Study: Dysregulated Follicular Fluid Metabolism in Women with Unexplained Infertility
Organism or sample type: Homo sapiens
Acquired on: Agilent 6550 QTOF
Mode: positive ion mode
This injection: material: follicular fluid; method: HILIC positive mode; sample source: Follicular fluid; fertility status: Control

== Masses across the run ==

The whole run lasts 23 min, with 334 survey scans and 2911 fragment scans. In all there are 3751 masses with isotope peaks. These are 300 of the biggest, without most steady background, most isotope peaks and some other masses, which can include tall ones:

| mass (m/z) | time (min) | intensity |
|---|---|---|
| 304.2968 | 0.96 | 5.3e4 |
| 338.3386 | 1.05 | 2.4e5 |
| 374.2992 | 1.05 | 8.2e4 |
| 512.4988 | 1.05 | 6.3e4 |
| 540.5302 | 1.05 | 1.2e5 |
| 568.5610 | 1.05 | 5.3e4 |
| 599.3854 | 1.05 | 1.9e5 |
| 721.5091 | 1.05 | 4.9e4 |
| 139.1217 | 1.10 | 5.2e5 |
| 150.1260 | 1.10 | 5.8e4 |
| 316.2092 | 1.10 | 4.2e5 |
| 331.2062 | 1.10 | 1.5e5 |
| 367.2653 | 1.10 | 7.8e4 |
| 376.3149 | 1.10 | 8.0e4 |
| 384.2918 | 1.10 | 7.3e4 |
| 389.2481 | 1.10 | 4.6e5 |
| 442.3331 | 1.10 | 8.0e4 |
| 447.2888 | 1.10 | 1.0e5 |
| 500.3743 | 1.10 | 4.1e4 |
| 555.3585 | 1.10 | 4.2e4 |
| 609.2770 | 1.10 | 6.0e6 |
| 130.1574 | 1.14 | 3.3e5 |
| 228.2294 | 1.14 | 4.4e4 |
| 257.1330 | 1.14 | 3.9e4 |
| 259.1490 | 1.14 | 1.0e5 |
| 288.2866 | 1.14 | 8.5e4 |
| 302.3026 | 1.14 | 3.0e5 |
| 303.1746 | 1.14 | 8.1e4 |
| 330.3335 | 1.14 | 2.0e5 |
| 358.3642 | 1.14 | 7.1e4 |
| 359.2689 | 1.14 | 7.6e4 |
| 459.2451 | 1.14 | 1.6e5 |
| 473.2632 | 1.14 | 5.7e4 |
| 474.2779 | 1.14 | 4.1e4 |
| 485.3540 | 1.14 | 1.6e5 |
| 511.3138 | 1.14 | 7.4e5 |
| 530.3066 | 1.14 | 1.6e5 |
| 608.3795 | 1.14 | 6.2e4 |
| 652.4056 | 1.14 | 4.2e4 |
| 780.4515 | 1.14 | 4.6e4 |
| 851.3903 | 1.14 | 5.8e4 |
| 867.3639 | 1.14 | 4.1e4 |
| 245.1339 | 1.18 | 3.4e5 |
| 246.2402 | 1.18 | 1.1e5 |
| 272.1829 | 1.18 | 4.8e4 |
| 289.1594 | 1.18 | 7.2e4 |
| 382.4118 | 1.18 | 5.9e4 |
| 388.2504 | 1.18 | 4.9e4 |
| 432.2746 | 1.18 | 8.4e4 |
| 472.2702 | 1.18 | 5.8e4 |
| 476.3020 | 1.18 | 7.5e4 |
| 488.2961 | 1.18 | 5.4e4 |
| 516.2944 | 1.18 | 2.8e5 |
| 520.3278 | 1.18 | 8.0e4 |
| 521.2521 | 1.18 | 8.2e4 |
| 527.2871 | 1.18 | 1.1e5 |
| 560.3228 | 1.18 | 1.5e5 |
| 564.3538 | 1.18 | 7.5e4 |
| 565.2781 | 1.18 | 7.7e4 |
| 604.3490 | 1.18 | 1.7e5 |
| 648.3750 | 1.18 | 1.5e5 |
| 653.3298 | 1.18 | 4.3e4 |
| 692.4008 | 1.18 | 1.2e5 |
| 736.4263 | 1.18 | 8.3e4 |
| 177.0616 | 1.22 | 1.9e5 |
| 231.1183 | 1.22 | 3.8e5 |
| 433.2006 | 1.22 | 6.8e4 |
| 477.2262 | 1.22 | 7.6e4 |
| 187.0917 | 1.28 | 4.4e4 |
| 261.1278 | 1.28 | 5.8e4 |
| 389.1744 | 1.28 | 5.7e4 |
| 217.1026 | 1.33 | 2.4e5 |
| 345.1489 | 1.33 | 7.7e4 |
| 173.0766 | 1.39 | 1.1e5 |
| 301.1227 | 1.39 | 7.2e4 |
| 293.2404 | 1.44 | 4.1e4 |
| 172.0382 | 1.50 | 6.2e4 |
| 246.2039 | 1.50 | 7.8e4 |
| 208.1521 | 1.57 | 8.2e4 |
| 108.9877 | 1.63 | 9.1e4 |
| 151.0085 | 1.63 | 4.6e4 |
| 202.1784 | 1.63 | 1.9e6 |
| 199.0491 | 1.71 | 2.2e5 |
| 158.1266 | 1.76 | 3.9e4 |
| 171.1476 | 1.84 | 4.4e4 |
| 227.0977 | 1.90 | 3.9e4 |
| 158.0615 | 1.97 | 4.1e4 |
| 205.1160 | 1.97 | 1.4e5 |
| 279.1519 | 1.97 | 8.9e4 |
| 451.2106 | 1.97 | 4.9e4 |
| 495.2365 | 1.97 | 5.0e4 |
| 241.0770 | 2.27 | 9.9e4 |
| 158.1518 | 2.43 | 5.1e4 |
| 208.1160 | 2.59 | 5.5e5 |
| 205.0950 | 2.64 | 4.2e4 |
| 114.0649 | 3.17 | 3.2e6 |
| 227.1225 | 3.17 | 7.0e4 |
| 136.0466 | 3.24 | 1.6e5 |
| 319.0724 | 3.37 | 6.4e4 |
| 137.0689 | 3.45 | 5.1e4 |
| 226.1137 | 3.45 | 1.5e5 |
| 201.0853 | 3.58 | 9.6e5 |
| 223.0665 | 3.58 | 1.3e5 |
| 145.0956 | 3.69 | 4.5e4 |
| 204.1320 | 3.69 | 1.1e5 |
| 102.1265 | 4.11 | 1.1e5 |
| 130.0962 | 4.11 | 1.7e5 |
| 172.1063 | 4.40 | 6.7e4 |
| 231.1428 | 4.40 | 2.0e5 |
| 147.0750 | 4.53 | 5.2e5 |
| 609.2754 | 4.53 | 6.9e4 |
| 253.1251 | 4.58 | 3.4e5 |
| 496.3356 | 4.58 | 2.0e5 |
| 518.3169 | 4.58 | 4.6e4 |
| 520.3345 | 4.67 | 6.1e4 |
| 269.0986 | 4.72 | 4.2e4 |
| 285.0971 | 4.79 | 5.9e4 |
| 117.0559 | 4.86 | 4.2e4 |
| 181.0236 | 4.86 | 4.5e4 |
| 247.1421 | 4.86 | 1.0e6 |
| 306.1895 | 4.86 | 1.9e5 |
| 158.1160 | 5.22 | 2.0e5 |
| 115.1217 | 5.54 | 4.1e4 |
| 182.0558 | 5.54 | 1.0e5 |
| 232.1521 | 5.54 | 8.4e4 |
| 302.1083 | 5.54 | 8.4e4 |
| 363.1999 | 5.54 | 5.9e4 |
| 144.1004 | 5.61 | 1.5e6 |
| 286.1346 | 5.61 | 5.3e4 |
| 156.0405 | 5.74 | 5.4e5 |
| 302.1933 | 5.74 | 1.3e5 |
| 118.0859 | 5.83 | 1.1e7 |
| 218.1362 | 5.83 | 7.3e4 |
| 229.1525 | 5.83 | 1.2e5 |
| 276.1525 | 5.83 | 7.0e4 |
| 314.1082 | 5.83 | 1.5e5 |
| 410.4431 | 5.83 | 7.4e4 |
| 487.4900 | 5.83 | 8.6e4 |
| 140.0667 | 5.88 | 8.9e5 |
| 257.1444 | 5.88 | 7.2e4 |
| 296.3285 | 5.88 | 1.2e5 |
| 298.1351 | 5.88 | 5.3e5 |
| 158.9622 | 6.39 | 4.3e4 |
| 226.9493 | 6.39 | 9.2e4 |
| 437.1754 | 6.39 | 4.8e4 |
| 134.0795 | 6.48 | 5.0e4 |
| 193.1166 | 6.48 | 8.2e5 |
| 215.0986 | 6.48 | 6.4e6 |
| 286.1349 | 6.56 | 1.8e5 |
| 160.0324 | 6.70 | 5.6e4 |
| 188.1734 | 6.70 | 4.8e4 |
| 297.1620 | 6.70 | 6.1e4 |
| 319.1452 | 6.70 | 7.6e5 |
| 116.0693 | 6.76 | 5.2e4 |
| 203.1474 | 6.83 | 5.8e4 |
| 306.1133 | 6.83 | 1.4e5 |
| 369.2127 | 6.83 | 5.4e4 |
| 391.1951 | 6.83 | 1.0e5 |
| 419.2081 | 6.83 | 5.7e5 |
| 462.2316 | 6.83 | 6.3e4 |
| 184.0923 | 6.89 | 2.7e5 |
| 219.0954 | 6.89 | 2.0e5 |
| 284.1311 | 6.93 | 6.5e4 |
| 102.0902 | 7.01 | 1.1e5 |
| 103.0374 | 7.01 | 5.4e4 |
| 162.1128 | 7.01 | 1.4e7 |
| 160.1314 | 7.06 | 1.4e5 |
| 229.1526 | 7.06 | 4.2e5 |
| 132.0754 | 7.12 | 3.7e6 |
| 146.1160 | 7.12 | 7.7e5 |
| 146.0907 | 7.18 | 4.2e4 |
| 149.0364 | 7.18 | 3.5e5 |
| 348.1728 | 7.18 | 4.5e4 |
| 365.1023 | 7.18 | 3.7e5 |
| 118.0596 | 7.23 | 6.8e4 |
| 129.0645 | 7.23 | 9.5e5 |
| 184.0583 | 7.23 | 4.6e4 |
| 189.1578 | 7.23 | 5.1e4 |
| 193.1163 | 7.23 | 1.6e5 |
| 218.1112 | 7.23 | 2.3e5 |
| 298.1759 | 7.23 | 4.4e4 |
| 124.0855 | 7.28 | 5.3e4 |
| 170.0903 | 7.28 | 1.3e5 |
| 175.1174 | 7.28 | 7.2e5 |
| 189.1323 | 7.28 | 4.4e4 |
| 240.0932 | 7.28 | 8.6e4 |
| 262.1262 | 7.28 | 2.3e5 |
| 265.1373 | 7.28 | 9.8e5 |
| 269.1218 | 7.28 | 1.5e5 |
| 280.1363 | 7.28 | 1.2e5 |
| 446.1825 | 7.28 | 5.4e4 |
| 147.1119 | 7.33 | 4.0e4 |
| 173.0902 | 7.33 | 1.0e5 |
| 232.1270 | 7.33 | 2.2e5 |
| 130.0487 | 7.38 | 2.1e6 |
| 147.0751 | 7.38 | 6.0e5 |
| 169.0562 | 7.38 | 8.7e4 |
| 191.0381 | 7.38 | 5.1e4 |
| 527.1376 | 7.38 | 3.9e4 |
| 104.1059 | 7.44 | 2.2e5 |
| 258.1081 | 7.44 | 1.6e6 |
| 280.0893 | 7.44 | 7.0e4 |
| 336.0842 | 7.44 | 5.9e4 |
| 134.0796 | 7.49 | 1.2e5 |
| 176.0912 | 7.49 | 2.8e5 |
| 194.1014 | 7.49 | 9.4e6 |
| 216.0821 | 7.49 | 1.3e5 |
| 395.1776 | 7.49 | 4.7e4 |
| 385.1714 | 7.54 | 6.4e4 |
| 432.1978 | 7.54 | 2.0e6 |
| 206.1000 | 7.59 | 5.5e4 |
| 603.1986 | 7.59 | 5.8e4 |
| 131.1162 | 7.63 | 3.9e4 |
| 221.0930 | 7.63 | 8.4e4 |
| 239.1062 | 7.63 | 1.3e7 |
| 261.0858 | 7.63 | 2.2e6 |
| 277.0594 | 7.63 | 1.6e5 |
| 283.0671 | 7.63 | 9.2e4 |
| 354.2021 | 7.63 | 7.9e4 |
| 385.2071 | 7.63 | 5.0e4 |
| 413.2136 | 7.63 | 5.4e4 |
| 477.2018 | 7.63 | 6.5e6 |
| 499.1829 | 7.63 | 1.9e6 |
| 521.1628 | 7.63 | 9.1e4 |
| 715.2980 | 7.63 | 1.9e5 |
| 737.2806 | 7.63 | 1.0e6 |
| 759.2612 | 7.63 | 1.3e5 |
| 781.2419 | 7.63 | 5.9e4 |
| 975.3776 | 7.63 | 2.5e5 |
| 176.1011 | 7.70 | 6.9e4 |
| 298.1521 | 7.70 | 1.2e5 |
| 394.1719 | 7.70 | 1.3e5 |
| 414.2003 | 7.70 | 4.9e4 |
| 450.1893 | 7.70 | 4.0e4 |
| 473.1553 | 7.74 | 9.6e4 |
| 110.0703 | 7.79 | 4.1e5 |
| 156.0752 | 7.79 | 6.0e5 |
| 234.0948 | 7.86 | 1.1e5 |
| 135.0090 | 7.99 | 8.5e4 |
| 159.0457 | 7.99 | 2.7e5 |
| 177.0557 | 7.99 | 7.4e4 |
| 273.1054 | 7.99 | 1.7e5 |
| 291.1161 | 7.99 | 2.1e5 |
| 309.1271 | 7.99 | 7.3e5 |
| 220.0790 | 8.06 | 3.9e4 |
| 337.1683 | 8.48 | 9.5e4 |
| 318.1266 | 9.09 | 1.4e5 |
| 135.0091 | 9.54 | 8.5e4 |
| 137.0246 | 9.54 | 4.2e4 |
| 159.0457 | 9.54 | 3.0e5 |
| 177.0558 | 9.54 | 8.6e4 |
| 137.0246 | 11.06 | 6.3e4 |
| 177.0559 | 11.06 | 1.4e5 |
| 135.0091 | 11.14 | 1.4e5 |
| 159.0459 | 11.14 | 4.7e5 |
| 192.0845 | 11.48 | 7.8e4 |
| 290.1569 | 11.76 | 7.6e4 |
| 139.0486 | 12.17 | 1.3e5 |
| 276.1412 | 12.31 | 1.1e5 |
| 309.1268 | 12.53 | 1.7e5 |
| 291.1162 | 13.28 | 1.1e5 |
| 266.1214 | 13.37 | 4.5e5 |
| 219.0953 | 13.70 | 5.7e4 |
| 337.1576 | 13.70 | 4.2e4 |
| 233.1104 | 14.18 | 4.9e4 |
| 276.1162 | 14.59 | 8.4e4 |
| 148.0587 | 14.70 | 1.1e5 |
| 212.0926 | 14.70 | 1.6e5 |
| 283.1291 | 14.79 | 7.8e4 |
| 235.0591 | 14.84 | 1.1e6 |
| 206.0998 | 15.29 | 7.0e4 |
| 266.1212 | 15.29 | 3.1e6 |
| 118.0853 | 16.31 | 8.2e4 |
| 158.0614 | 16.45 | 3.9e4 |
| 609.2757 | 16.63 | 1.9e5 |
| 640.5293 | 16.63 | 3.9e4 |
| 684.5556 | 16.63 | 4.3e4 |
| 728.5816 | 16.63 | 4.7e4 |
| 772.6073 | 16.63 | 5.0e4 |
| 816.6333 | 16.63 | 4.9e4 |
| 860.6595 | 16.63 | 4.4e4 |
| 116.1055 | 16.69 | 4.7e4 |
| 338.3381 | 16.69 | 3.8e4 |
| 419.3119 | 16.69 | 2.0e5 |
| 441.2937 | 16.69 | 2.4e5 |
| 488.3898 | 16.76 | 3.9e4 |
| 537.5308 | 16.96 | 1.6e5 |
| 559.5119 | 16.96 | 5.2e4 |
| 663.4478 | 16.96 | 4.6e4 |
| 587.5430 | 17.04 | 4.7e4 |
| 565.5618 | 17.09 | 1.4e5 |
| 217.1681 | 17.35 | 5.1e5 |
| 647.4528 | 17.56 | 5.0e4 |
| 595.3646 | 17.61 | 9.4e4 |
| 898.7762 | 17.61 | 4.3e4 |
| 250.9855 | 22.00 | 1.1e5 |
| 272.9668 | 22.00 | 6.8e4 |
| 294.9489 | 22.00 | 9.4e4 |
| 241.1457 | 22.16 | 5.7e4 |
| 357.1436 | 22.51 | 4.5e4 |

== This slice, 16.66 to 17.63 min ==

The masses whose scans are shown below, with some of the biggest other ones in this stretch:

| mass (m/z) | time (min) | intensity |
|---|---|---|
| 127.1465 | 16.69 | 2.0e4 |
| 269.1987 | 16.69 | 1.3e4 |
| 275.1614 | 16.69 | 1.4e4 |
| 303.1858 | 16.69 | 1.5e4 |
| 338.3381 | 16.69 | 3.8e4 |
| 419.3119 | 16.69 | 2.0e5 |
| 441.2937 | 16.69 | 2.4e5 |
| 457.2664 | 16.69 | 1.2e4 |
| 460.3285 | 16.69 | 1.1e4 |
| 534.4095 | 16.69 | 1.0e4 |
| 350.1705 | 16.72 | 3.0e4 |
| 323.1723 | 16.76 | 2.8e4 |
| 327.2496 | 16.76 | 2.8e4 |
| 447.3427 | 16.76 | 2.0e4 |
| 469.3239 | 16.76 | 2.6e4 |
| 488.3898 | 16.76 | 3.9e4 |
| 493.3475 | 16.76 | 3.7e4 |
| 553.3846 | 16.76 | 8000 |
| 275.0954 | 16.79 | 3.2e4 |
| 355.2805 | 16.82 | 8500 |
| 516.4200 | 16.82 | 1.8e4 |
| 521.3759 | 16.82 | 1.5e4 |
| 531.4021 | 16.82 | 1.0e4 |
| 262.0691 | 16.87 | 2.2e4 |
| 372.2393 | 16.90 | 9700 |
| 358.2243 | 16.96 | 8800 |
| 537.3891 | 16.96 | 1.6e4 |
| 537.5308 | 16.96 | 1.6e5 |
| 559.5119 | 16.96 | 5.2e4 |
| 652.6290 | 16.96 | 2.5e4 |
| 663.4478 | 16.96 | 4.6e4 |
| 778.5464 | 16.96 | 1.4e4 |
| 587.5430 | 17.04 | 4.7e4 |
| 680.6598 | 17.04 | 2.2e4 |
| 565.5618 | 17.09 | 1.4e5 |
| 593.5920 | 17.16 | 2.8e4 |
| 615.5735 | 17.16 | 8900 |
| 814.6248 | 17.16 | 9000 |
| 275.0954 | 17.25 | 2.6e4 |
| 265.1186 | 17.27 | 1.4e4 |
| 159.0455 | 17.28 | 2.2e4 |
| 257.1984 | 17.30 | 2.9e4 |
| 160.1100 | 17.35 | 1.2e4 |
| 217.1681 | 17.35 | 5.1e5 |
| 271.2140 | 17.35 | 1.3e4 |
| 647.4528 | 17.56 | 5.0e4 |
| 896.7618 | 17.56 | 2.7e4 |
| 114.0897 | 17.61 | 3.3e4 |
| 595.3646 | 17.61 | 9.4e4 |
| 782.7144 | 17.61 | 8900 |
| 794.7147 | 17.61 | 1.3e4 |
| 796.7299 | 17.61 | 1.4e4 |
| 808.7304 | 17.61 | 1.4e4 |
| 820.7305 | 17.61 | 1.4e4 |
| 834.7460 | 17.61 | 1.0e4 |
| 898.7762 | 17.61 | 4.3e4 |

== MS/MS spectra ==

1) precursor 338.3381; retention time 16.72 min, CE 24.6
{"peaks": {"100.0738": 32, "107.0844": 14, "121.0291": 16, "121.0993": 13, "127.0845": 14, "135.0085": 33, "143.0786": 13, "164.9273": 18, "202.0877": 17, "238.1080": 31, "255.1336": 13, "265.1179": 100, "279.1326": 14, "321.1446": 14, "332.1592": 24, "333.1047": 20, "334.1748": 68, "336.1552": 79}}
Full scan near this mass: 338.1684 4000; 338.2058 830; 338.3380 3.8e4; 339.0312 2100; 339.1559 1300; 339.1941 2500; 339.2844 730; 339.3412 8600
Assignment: Composition C22H44NO+; not identified further. A better scan would help confirm this. Some main peaks are unassigned, so the spectrum may be mixed.

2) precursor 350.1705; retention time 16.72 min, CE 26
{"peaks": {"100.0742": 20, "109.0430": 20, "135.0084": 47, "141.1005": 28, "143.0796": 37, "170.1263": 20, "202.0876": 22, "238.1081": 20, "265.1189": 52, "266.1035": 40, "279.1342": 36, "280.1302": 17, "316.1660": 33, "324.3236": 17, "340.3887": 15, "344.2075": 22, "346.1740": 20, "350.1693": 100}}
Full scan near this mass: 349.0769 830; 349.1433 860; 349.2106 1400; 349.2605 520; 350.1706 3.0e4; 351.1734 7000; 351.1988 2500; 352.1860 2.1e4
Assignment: Low-mass fragments fit 143.0796 C6H11N2O2+.

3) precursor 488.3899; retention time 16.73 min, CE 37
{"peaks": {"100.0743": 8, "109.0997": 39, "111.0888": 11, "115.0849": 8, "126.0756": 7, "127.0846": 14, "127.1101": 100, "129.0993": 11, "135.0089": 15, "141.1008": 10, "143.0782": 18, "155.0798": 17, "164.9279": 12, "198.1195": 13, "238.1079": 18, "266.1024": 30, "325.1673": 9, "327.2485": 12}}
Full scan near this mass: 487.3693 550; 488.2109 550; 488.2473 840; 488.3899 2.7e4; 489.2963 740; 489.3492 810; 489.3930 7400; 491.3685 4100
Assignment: Composition C27H54NO6+; not identified further. A better scan would help confirm this.

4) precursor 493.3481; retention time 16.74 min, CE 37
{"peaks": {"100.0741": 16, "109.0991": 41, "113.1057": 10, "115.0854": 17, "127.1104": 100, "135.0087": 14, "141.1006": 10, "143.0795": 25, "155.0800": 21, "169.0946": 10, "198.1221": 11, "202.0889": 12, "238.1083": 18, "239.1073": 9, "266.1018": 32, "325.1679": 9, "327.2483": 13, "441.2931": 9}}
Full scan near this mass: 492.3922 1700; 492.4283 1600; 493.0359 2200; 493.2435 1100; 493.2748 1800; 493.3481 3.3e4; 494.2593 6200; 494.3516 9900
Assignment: Tentative composition C27H50NaO6+. Another ion of the same compound would help confirm this.

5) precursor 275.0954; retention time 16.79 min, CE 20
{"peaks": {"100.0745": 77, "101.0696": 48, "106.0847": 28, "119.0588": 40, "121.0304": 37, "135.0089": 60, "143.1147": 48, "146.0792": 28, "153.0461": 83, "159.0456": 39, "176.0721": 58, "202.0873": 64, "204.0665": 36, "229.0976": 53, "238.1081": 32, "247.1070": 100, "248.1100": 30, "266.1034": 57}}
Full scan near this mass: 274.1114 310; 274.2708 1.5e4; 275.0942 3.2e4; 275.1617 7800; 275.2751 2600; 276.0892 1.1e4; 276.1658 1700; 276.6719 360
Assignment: Low-mass fragments fit 146.0792 C6H12NO3+, 119.0588 C7H7N2+, 106.0847 C4H12NO2+, 101.0696 C4H9N2O+.

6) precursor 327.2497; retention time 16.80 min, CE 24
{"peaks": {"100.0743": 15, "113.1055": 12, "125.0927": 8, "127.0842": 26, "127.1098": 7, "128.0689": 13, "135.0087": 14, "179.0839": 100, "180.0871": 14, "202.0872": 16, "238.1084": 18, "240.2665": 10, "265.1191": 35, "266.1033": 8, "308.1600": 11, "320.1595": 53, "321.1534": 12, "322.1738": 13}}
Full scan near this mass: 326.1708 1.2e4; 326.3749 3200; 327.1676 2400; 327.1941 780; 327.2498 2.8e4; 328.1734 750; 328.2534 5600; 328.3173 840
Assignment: Elutes with scan 3, whose fragments include this mass, so it may be a piece formed before the scan. From this scan alone: Low-mass fragments fit 113.1055 C6H13N2+.

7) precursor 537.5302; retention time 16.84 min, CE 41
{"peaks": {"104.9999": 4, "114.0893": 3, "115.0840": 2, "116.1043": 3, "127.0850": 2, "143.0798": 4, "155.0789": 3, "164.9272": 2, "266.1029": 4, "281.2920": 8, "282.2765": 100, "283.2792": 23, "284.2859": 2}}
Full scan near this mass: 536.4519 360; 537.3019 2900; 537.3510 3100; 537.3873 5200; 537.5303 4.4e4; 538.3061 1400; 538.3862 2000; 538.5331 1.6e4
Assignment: Tentatively N-[2-(hexadecanoylamino)ethyl]hexadecanamide, CCCCCCCCCCCCCCCC(=O)NCCNC(=O)CCCCCCCCCCCCCCC or a related isomer (C34H68N2O2, [M+H]+). (p = 0.64)

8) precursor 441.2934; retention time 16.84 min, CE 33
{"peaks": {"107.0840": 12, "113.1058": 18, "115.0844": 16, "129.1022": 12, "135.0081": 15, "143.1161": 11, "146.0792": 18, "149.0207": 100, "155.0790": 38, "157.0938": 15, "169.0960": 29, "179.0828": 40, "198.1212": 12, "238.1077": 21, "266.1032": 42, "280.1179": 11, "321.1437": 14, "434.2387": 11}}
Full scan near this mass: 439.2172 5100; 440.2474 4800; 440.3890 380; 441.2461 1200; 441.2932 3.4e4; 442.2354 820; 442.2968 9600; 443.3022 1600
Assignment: Low-mass fragments fit 146.0792 C6H12NO3+, 113.1058 C6H13N2+, 107.0840 C8H11+.

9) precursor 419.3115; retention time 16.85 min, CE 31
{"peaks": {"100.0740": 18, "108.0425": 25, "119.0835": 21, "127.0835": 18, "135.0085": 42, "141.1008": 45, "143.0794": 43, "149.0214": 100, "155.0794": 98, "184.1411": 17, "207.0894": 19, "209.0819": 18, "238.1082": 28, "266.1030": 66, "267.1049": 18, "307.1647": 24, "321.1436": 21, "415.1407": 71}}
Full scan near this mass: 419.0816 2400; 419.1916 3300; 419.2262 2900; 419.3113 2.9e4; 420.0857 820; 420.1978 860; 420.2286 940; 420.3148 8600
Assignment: Tentative composition C26H43O4+. A better scan would help confirm this. Some main peaks are unassigned, so the spectrum may be mixed.

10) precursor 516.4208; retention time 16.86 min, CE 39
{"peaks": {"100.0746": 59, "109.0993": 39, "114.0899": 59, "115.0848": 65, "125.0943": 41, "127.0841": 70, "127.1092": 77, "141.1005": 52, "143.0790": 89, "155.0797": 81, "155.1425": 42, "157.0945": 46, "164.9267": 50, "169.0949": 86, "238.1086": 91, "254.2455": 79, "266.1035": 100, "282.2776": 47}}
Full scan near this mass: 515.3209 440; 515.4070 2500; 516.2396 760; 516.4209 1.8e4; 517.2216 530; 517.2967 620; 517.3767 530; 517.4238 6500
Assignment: Low-mass fragments fit 155.1425 C10H19O+, 115.0848 C5H11N2O+.

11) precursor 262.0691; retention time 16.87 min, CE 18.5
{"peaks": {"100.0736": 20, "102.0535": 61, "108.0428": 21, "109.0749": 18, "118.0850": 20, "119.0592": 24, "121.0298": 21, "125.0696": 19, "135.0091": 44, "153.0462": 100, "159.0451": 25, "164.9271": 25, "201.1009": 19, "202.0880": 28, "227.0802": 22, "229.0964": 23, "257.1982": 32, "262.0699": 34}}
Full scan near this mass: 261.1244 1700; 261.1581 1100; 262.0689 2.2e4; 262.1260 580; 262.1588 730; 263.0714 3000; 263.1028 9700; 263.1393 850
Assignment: Low-mass fragments fit 119.0592 C7H7N2+, 118.0850 C5H12NO2+, 109.0749 C6H9N2+, 102.0535 C4H8NO2+.

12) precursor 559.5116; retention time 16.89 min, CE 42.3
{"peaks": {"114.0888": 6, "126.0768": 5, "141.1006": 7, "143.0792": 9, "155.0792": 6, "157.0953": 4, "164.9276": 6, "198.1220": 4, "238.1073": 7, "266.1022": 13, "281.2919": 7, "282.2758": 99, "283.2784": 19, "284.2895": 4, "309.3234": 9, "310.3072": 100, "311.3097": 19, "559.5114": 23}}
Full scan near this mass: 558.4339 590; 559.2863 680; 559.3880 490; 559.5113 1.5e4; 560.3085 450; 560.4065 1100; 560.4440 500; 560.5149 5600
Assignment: Comes out with scan 7, and the two masses fit one molecule, C34H68N2O2, as [M+H]+ there and [M+Na]+ here. That would make the ion C34H68N2NaO2+.

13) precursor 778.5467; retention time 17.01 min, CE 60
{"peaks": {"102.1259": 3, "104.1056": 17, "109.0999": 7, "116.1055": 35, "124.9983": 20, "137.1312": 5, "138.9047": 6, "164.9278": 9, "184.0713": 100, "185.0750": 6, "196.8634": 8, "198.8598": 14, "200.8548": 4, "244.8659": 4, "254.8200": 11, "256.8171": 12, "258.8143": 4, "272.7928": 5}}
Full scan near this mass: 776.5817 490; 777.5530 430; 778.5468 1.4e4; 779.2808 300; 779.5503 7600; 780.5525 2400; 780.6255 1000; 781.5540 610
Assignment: Low-mass fragments fit 109.0999 C8H13+, 104.1056 C5H14NO+.

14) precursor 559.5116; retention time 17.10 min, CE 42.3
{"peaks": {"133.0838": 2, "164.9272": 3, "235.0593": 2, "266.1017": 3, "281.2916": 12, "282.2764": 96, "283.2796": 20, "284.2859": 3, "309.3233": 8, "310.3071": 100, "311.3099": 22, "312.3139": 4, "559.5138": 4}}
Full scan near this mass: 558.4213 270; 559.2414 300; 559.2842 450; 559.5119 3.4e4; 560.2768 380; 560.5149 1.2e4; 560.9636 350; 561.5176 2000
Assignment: This mass peaks at the same time as that of scan 7, and together they fit one molecule, C34H68N2O2, as [M+H]+ there and [M+Na]+ here. So this ion is probably C34H68N2NaO2+.

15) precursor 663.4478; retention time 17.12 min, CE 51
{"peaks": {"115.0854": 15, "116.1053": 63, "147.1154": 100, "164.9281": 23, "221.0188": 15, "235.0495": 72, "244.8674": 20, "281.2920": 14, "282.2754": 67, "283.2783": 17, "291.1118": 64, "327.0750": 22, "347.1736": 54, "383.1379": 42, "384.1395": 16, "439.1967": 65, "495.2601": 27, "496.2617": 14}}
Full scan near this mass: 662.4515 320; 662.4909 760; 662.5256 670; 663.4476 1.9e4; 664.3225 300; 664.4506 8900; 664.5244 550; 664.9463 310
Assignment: Fragment formulas: 235.0495 C12H12O3P+, 147.1154 C11H15+. Tentatively Tris(2,4-di-tert-butylphenyl)phosphate, CC(C)(C)c1ccc(OP(=O)(Oc2ccc(C(C)(C)C)cc2C(C)(C)C)Oc2ccc(C(C)(C)C)cc2C(C)(C)C)c(C(C)(C)C)c1 or a related isomer (C42H63O4P, [M+H]+).

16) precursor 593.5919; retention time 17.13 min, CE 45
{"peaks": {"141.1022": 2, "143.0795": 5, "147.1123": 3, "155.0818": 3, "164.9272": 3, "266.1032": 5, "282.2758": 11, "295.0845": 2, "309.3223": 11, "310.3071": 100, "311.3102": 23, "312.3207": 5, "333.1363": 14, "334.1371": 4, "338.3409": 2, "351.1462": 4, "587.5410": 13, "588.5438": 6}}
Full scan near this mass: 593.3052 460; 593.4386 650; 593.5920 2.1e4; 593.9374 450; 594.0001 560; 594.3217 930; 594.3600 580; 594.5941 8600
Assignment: Fragments: 310.3071 C20H40NO+, 309.3223 C20H41N2+, 282.2758 C18H36NO+, 143.0795 C6H11N2O2+. Tentative composition C38H77N2O2+. (p = 0.65).
Candidates for C38H76N2O2 [M+H]+, with the chance of each:
  CCCCCCCCCCCCCCCCCC(=O)NCCNC(=O)CCCCCCCCCCCCCCCCC: 35%
  N-(2-aminoethyl)-N-octadecanoyloctadecanamide, CCCCCCCCCCCCCCCCCC(=O)N(CCN)C(=O)CCCCCCCCCCCCCCCCC: 17%
  something else: 48%

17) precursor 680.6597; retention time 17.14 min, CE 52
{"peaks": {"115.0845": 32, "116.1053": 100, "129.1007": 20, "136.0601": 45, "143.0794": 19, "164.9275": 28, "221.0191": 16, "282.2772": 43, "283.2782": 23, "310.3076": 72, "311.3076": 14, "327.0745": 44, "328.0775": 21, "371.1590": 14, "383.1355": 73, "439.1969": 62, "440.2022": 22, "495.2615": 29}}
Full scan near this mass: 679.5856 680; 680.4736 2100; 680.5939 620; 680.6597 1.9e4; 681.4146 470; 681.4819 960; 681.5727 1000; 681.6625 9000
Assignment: Not annotated.

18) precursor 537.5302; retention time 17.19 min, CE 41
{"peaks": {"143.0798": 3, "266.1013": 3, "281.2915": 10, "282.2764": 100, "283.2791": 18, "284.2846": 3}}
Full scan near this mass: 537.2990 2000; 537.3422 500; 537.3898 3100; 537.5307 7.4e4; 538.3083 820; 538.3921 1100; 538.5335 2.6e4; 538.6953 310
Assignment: Tentatively N-[2-(hexadecanoylamino)ethyl]hexadecanamide, CCCCCCCCCCCCCCCC(=O)NCCNC(=O)CCCCCCCCCCCCCCC or a related isomer (C34H68N2O2, [M+H]+). (p = 0.66)

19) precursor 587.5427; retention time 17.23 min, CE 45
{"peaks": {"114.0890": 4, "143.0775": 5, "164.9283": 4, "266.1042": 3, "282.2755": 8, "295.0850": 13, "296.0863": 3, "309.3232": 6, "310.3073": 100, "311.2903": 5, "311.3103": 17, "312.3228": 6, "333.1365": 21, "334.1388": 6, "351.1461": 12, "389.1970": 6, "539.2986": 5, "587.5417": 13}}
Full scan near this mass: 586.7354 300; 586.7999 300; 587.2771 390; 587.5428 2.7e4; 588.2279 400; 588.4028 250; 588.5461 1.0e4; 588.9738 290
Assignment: Likely formula C36H72N2O2 ([M+Na]+, ion C36H72N2NaO2+). Another ion of the same compound would help confirm this. (p = 0.90)

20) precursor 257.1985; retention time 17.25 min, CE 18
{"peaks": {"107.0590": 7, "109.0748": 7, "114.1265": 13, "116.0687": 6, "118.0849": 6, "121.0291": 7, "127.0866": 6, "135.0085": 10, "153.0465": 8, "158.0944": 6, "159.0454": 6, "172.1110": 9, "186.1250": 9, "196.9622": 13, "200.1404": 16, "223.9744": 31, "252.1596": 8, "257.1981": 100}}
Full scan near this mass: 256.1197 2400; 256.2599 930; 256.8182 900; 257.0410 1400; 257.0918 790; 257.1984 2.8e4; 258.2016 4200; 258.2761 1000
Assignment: Low-mass fragments fit 172.1110 C12H14N+, 158.0944 C11H12N+, 114.1265 C7H16N+, 109.0748 C6H9N2+, 107.0590 C6H7N2+.

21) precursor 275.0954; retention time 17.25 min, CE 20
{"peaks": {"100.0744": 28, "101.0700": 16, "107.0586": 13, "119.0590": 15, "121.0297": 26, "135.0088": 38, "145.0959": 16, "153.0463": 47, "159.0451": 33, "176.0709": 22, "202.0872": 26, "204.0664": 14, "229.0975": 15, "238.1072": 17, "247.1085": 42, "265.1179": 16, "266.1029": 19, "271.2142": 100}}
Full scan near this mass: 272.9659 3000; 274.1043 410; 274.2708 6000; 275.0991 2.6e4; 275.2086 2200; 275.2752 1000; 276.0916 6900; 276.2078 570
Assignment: Low-mass fragments fit 145.0959 C6H13N2O2+, 119.0590 C7H7N2+, 107.0586 C6H7N2+.

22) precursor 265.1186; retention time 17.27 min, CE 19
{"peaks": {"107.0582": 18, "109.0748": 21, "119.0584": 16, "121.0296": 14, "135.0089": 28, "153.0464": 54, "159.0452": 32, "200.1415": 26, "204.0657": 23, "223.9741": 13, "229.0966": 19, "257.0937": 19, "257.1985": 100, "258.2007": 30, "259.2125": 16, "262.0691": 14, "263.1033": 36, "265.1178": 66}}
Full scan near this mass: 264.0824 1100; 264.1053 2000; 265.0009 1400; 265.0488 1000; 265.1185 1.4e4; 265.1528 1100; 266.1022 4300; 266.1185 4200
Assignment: Precursor loses 2 H2O to 229.0966. Low-mass fragments fit 109.0748 C6H9N2+.

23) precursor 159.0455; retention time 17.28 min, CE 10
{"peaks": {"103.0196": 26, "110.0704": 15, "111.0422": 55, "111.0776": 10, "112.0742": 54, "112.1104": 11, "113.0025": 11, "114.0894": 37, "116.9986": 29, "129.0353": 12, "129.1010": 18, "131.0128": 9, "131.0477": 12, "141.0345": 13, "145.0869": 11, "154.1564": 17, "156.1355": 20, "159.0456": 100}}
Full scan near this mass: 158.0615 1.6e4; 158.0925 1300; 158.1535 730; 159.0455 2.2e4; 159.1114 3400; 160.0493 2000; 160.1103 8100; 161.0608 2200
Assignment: Precursor loses H2O to 141.0345, CH2O to 129.0353, C3H6 to 116.9986, CH4S to 111.0422.

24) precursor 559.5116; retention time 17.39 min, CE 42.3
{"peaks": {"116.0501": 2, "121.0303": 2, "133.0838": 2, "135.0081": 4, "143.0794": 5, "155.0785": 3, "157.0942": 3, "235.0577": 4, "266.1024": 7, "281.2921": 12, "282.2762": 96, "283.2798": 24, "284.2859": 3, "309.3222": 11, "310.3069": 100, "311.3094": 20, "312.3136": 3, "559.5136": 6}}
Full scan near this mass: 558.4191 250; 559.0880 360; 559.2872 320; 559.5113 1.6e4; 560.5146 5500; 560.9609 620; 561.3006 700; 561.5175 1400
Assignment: This mass peaks at the same time as that of scan 7, and together they fit one molecule, C34H68N2O2, as [M+H]+ there and [M+Na]+ here. That would make the ion C34H68N2NaO2+.

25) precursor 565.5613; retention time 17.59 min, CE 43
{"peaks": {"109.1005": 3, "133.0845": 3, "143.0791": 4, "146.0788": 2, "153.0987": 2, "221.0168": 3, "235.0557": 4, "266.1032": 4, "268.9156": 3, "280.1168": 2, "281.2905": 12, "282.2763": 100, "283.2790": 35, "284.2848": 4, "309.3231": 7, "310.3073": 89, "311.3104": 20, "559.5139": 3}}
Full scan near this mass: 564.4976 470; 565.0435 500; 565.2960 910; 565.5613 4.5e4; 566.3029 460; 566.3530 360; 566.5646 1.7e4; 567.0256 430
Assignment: This mass peaks at the same time as that of scan 19, and together they fit one molecule, C36H72N2O2, as [M+Na]+ there and [M+H]+ here. Tentatively N-[2-(hexadecanoylamino)ethyl]octadecanamide, CCCCCCCCCCCCCCCCCC(=O)NCCNC(=O)CCCCCCCCCCCCCCC or a related isomer (C36H72N2O2, [M+H]+). (p = 0.65) Likely class: Fatty Acyls.

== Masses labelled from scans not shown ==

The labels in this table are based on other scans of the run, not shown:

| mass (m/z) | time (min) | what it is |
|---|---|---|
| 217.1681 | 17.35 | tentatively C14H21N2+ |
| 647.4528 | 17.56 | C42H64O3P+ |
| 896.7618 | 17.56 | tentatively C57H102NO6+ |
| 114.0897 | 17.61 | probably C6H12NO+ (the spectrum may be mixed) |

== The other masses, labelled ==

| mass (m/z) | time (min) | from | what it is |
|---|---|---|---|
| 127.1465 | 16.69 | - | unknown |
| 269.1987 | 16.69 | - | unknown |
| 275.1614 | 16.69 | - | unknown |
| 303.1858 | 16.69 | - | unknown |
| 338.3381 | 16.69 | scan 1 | probably C22H44NO+ (the spectrum may be mixed) |
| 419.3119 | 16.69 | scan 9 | tentatively C26H43O4+ (the spectrum may be mixed), which with 441.2937 and 457.2664 fits [M+H]+ of C26H42O4 |
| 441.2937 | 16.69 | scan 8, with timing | probably [M+Na]+ of the molecule that gives 419.3119 (tentatively C26H42O4) |
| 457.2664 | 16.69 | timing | probably [M+K]+ of the molecule that gives 419.3119 (tentatively C26H42O4) |
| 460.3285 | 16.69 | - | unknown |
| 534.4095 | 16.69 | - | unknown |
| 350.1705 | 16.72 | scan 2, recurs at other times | unknown (perhaps background, or a peak's tail) |
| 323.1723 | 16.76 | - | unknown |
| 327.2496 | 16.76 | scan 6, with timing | probably an in-source fragment of the molecule that gives 488.3898 (C27H54NO6+) |
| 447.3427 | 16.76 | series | likely a PEG-type polymer or detergent, in a series with steps of C2H4O |
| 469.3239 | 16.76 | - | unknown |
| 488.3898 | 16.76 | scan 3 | probably C27H54NO6+ |
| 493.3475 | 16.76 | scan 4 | tentatively C27H50NaO6+ |
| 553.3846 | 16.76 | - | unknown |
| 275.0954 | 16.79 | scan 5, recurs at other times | unknown (perhaps background, or a peak's tail) |
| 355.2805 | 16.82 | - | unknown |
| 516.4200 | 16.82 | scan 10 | unknown |
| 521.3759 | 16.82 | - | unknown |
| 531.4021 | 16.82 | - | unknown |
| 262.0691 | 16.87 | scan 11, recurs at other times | unknown (perhaps background, or a peak's tail) |
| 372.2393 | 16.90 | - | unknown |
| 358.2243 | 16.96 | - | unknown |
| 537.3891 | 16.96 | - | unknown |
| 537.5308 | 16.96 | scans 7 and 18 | tentatively N-[2-(hexadecanoylamino)ethyl]hexadecanamide or an isomer, C34H68N2O2 [M+H]+, usually a lab contaminant |
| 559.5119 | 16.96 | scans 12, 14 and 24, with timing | probably [M+Na]+ of the molecule that gives 537.5308 (tentatively N-[2-(hexadecanoylamino)ethyl]hexadecanamide or an isomer), usually a lab contaminant |
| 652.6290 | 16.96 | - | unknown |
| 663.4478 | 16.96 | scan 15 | tentatively Tris(2,4-di-tert-butylphenyl)phosphate or an isomer, C42H63O4P [M+H]+, usually a lab contaminant |
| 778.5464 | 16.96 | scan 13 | unknown |
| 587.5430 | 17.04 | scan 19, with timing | probably [M+Na]+ of the molecule that gives 565.5618 (tentatively N-[2-(hexadecanoylamino)ethyl]octadecanamide or an isomer), usually a lab contaminant |
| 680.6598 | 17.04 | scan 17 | unknown |
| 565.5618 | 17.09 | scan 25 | tentatively N-[2-(hexadecanoylamino)ethyl]octadecanamide or an isomer, C36H72N2O2 [M+H]+, usually a lab contaminant |
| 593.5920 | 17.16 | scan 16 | tentatively C38H77N2O2+ |
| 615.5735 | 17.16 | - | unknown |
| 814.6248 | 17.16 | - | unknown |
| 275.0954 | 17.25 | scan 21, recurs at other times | unknown (perhaps background, or a peak's tail) |
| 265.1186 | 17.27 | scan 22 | unknown |
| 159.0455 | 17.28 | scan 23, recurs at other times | unknown (perhaps background, or a peak's tail) |
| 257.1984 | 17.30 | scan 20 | unknown |
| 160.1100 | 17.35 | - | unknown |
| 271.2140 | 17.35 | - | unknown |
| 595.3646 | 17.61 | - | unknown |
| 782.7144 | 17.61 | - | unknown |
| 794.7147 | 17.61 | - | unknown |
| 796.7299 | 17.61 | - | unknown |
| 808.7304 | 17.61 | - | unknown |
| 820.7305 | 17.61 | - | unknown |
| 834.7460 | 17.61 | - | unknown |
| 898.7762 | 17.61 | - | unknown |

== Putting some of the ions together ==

- At 16.69 min, 3 masses probably come from one molecule, C26H42O4: 419.3119 [M+H]+, 441.2937 [M+Na]+ and 457.2664 [M+K]+.
- At 16.96 min, 2 masses probably come from one molecule, tentatively N-[2-(hexadecanoylamino)ethyl]hexadecanamide or an isomer (C34H68N2O2), usually a lab contaminant: 537.5308 [M+H]+ and 559.5119 [M+Na]+.
- At 17.09 min, 2 masses probably come from one molecule, tentatively N-[2-(hexadecanoylamino)ethyl]octadecanamide or an isomer (C36H72N2O2), usually a lab contaminant: 565.5618 [M+H]+ and 587.5430 [M+Na]+.